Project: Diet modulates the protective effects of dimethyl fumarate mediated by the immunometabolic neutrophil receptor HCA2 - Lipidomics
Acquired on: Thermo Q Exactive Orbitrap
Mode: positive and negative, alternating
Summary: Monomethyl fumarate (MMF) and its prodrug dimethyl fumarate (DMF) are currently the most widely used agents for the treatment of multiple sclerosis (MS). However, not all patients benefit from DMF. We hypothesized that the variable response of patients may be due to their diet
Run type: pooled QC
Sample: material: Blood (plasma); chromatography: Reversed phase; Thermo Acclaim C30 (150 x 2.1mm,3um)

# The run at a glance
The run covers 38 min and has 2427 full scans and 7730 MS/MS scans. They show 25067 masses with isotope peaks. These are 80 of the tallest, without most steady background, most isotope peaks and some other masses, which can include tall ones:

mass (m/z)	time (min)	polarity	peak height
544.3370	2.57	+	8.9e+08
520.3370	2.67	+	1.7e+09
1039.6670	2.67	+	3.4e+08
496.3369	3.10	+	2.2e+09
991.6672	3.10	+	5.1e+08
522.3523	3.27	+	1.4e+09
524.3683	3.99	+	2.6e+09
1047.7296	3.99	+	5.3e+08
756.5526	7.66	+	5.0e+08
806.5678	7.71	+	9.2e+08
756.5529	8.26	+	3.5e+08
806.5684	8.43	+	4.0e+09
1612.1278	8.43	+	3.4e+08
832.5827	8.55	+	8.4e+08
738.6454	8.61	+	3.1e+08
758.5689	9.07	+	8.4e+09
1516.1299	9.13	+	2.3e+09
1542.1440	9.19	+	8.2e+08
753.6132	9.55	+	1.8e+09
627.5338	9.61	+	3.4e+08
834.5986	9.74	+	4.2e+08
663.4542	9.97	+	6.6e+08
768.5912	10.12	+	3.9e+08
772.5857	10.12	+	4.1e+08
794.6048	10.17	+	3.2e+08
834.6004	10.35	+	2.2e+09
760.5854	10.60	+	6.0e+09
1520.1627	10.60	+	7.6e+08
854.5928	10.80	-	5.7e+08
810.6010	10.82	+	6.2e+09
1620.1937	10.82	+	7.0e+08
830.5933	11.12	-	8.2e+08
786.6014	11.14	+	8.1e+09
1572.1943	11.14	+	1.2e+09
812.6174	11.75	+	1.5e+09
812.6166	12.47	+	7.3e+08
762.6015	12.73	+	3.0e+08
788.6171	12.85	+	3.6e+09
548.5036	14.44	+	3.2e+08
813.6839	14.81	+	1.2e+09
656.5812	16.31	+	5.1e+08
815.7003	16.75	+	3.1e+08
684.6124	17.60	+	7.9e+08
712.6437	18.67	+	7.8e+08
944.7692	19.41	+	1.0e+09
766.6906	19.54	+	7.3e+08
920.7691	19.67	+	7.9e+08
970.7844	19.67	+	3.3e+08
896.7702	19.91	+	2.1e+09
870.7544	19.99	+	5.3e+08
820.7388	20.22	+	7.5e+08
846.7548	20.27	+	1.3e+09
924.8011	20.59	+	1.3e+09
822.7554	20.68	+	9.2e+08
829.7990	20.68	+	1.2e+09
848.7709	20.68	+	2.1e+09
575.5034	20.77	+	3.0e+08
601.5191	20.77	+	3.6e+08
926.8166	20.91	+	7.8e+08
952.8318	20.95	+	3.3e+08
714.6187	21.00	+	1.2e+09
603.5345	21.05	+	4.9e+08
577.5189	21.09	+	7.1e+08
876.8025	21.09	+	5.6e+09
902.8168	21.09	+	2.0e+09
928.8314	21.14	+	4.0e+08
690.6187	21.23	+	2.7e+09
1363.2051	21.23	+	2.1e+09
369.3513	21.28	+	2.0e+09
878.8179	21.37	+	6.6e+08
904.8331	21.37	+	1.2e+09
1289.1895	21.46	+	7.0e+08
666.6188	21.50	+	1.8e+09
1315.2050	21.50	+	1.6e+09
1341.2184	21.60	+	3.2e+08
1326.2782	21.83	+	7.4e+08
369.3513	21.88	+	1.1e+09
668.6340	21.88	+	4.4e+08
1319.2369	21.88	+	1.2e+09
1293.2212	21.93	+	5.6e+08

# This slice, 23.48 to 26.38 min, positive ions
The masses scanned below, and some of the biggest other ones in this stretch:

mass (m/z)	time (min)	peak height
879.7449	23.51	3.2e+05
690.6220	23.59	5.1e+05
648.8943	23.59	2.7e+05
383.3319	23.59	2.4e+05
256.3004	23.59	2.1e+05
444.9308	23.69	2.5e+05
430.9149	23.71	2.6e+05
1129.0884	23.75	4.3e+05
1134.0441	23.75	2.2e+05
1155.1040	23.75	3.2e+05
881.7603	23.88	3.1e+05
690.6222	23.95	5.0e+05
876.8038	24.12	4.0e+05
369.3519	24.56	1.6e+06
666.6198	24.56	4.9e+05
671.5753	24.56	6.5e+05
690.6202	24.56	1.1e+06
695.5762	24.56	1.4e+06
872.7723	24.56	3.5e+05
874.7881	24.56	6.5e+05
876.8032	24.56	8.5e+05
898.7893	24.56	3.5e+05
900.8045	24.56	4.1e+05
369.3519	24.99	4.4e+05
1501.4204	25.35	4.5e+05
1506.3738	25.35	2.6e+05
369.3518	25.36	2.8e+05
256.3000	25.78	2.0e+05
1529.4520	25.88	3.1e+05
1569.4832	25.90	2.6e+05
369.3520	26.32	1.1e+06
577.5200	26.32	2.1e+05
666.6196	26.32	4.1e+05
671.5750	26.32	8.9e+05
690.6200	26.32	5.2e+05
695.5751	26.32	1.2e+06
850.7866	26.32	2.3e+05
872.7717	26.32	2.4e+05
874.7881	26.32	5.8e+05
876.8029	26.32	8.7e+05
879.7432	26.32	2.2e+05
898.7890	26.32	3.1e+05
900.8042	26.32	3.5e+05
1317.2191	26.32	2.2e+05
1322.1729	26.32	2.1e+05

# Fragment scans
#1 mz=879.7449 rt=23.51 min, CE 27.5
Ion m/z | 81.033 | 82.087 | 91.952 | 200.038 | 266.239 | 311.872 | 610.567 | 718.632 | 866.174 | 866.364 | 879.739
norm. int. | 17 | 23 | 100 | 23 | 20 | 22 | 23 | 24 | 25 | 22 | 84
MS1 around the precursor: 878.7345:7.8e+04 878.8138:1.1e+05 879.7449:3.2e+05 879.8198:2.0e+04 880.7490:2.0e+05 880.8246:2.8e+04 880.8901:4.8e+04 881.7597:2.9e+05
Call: The ion is C55H100NaO6+. This ion alone may not settle the call. Some main peaks are unassigned, so the spectrum may be mixed.

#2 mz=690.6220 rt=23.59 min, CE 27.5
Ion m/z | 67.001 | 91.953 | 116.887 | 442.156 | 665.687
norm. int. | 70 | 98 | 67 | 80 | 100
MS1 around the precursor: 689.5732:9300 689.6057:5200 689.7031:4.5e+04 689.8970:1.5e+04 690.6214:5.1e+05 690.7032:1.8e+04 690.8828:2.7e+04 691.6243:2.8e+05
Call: Likely inorganic or metal-containing ion. (p = 0.65)

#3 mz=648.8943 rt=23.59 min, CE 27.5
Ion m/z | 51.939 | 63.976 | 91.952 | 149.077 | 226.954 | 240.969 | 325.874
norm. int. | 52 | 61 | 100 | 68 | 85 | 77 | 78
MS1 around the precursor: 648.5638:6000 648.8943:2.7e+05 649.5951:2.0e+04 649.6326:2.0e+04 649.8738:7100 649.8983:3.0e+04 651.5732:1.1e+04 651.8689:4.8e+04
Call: Likely inorganic or metal-containing ion. (p = 0.65)

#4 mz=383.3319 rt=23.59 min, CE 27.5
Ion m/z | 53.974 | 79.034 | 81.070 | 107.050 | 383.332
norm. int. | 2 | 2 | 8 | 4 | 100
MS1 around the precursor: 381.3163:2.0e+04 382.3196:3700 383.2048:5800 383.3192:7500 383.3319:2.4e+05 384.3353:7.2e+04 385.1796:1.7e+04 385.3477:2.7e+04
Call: Tentative composition C27H43O+. This scan alone may not settle the call. (p = 0.72).
Assigned peaks: 81.070 C6H9+ | 107.050 C7H7O+ | 383.332 precursor
Chance of each structure: 3,5-cholestadien-7-one, CC(C)CCCC(C)C1CCC2C3C(=O)C=C4C=CCCC4(C)C3CCC12C as [M+H]+: 0.14 | CC(C)CCCC(C)C1CCC2C3C(C=O)=C4C=CCCC4(C)C3CCC12C as [M+H]+: 0.05 | 7-Oxocholesterol, CC(C)CCCC(C)C1CCC2C3C(=O)C=C4CC(O)CCC4(C)C3CCC12C as [M+H-H2O]+: 0.05 | not listed: 0.76

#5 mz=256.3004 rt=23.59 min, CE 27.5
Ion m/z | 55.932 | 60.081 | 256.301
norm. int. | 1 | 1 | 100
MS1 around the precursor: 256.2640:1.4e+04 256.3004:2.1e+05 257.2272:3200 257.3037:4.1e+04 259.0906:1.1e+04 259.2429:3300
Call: Tentatively Trimethyltetradecylammonium, CCCCCCCCCCCCCC[N+](C)(C)C or a related isomer (C17H38N, [M]+). (p = 0.53). Class: Organonitrogen compounds. This scan alone may not settle the call.
Assigned peaks: 60.081 C3H10N+ | 256.301 precursor

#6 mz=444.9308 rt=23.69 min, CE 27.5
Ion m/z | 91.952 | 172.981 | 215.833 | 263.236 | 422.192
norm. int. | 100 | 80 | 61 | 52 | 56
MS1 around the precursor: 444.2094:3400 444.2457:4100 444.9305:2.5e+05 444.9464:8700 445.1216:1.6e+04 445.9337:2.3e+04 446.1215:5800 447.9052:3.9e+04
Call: Likely inorganic or metal-containing ion. (p = 0.65)

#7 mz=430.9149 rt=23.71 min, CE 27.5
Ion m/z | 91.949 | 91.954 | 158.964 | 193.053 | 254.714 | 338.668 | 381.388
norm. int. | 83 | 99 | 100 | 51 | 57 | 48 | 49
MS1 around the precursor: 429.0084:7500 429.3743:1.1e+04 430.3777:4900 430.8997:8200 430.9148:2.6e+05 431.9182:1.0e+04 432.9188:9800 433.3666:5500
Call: Likely salt cluster ion. (p = 0.65)

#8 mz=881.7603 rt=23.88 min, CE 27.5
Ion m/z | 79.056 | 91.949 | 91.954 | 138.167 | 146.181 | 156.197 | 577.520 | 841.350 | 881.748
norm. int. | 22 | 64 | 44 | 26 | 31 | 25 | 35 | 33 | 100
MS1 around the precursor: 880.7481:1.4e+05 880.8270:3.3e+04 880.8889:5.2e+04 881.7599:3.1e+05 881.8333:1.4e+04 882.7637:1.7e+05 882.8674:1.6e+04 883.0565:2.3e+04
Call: The ion is C55H102NaO6+. This ion alone may not settle the call. Some main peaks are unassigned, so the spectrum may be mixed.

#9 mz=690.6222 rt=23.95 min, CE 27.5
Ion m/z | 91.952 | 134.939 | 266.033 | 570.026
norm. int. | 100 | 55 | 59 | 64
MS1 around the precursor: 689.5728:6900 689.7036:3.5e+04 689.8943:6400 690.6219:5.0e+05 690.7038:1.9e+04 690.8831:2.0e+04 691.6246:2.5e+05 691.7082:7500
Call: The ion is C47H80NO2+. This scan alone may not settle the call. Some main peaks are unassigned, so the spectrum may be mixed.

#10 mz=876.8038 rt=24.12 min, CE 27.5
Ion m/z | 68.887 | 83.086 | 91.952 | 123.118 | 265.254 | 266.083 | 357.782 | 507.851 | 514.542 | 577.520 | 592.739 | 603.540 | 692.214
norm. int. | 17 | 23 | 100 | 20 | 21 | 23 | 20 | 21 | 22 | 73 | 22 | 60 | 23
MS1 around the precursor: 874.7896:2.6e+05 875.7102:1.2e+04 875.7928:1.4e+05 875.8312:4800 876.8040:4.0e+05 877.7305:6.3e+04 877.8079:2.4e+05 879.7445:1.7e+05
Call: Tentative composition C55H106NO6+.

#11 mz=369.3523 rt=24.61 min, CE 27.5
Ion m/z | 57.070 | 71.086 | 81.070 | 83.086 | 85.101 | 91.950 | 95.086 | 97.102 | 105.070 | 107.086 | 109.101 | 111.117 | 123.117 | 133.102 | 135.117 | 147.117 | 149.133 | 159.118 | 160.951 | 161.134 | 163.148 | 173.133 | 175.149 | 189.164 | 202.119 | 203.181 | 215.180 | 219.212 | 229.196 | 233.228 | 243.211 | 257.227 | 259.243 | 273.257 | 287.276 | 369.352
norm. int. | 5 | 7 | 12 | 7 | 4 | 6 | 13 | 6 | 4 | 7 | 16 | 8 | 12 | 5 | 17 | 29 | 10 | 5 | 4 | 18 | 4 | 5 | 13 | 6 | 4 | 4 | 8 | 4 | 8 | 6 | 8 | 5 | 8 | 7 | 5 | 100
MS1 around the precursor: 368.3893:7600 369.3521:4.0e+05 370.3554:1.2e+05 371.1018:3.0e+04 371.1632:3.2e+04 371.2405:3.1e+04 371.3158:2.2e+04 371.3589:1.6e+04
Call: The ion is C27H45+. (p = 1.00).
Assigned peaks: 57.070 C4H9+ | 71.086 C5H11+ | 81.070 C6H9+ | 83.086 C6H11+ | 85.101 C6H13+ | 95.086 C7H11+ | 97.102 C7H13+ | 105.070 C8H9+ | 107.086 C8H11+ | 109.101 C8H13+ | 111.117 C8H15+ | 123.117 C9H15+ | 133.102 C10H13+ | 135.117 C10H15+ | 147.117 C11H15+ | 149.133 C11H17+ | 159.118 C12H15+ | 161.134 C12H17+ | 163.148 C12H19+ | 173.133 C13H17+ | 175.149 C13H19+ | 189.164 C14H21+ | 203.181 C15H23+ | 215.180 C16H23+ | 219.212 C16H27+ | 229.196 C17H25+ | 233.228 C17H29+ | 243.211 C18H27+ | 257.227 C19H29+ | 259.243 C19H31+ | 273.257 C20H33+ (C7H12 lost) | 287.276 C21H35+ (C6H10 lost) | 369.352 precursor

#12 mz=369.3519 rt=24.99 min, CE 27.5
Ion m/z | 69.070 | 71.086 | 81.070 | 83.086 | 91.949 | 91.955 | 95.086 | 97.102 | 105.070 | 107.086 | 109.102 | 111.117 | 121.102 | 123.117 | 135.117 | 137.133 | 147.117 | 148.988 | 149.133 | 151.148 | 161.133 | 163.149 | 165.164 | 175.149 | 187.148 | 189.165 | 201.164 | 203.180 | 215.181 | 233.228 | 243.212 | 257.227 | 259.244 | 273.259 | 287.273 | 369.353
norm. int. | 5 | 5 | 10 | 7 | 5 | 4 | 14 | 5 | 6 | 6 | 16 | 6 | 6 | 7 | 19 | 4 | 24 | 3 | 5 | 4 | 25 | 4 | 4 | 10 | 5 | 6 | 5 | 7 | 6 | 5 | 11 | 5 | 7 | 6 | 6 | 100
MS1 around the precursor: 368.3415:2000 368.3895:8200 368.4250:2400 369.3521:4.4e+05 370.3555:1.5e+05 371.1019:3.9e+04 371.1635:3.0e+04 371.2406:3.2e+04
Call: The ion is C27H45+. (p = 1.00). Class: Steroids and steroid derivatives.
Assigned peaks: 69.070 C5H9+ | 71.086 C5H11+ | 81.070 C6H9+ | 83.086 C6H11+ | 95.086 C7H11+ | 97.102 C7H13+ | 105.070 C8H9+ | 107.086 C8H11+ | 109.102 C8H13+ | 111.117 C8H15+ | 121.102 C9H13+ | 123.117 C9H15+ | 135.117 C10H15+ | 137.133 C10H17+ | 147.117 C11H15+ | 149.133 C11H17+ | 151.148 C11H19+ | 161.133 C12H17+ | 163.149 C12H19+ | 165.164 C12H21+ | 175.149 C13H19+ | 187.148 C14H19+ | 189.165 C14H21+ | 201.164 C15H21+ | 203.180 C15H23+ | 215.181 C16H23+ | 233.228 C17H29+ | 243.212 C18H27+ | 257.227 C19H29+ | 259.244 C19H31+ | 273.259 C20H33+ (C7H12 lost) | 287.273 C21H35+ (C6H10 lost) | 369.353 precursor

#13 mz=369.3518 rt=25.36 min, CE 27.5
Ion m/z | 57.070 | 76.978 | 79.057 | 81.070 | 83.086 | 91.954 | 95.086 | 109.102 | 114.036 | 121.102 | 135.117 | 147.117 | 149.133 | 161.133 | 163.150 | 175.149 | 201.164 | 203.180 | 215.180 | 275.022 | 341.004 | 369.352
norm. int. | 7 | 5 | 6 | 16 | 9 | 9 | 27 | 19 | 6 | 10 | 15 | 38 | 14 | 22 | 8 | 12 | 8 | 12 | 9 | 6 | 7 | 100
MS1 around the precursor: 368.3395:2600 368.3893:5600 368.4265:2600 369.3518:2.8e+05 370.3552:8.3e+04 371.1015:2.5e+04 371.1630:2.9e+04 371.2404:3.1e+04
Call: The ion is C27H45+. (p = 1.00). Class: Steroids and steroid derivatives.
Assigned peaks: 57.070 C4H9+ | 81.070 C6H9+ | 83.086 C6H11+ | 95.086 C7H11+ | 109.102 C8H13+ | 121.102 C9H13+ | 135.117 C10H15+ | 147.117 C11H15+ | 149.133 C11H17+ | 161.133 C12H17+ | 163.150 C12H19+ | 175.149 C13H19+ | 201.164 C15H21+ | 203.180 C15H23+ | 215.180 C16H23+ | 369.352 precursor

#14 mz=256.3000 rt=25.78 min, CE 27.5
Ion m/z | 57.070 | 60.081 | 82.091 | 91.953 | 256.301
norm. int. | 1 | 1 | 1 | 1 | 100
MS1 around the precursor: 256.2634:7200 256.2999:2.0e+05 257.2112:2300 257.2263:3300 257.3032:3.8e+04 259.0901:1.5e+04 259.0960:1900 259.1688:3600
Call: The ion is C17H38N+. (p = 1.00). Class: Organonitrogen compounds.
Assigned peaks: 57.070 C4H9+ | 60.081 C3H10N+ | 256.301 precursor
Chance of each structure for C17H38N [M]+: Trimethyltetradecylammonium, CCCCCCCCCCCCCC[N+](C)(C)C: 0.47 | not listed: 0.53

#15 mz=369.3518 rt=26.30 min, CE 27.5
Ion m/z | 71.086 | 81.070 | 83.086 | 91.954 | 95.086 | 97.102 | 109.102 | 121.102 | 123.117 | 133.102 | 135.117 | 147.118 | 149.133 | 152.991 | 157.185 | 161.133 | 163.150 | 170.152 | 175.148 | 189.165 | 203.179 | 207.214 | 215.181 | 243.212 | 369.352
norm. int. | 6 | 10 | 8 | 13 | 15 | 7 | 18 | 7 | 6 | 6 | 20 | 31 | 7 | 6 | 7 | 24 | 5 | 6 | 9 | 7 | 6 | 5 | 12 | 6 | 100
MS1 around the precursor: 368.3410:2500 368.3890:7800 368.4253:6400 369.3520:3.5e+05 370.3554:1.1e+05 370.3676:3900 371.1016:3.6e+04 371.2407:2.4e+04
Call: The ion is C27H45+. (p = 1.00). Class: Steroids and steroid derivatives.
Assigned peaks: 71.086 C5H11+ | 81.070 C6H9+ | 83.086 C6H11+ | 95.086 C7H11+ | 97.102 C7H13+ | 109.102 C8H13+ | 121.102 C9H13+ | 123.117 C9H15+ | 133.102 C10H13+ | 135.117 C10H15+ | 147.118 C11H15+ | 149.133 C11H17+ | 161.133 C12H17+ | 175.148 C13H19+ | 189.165 C14H21+ | 203.179 C15H23+ | 215.181 C16H23+ | 243.212 C18H27+ | 369.352 precursor

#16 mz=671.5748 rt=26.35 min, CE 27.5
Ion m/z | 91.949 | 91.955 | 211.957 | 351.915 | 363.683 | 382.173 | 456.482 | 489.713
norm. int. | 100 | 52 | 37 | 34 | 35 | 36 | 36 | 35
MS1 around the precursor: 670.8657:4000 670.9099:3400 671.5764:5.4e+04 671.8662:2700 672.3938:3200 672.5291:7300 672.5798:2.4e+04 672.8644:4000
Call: Likely inorganic or metal-containing ion. (p = 0.65)

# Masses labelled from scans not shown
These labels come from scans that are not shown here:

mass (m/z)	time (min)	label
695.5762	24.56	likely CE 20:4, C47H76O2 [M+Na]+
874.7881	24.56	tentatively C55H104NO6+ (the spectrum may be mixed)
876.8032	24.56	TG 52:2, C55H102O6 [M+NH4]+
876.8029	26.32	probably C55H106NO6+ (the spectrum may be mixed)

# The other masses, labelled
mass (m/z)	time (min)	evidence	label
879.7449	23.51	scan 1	probably C55H100NaO6+ (the spectrum may be mixed)
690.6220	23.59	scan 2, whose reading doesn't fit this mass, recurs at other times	unassigned (perhaps background, or a peak's tail)
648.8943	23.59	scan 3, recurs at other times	probably an inorganic or metal-containing ion (perhaps background, or a peak's tail)
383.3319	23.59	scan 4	tentatively C27H43O+
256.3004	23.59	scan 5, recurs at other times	tentatively Trimethyltetradecylammonium or an isomer, C17H38N [M]+, usually a lab contaminant (perhaps background, or a peak's tail)
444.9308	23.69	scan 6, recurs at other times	probably an inorganic or metal-containing ion (perhaps background, or a peak's tail)
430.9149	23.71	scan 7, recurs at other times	probably a salt cluster ion (perhaps background, or a peak's tail)
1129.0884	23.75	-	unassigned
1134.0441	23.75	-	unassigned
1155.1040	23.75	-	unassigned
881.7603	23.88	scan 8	probably C55H102NaO6+ (the spectrum may be mixed)
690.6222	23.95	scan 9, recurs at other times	probably C47H80NO2+ (the spectrum may be mixed) (perhaps background, or a peak's tail)
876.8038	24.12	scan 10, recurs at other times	tentatively C55H106NO6+ (perhaps background, or a peak's tail)
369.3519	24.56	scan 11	C27H45+
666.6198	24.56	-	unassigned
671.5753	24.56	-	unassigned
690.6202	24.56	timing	probably [M+NH4]+ of the molecule that gives 695.5762 (likely CE 20:4)
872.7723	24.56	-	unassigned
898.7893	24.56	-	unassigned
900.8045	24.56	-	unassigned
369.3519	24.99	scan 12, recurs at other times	C27H45+ (perhaps background, or a peak's tail)
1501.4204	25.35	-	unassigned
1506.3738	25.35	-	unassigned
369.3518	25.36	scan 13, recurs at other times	C27H45+ (perhaps background, or a peak's tail)
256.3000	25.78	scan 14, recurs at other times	C17H38N+ (perhaps background, or a peak's tail)
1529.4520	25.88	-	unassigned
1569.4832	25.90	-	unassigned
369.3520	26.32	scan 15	C27H45+
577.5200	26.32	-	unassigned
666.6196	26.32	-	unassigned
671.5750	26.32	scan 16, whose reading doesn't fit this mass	unassigned
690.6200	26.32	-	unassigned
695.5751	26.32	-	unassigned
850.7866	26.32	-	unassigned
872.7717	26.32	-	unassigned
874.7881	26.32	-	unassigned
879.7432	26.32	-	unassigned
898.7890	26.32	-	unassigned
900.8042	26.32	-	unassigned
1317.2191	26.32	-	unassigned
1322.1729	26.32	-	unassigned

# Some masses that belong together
- At 24.56 min, 2 masses probably come from one molecule, likely CE 20:4 (C47H76O2): 695.5762 [M+Na]+ and 690.6202 [M+NH4]+.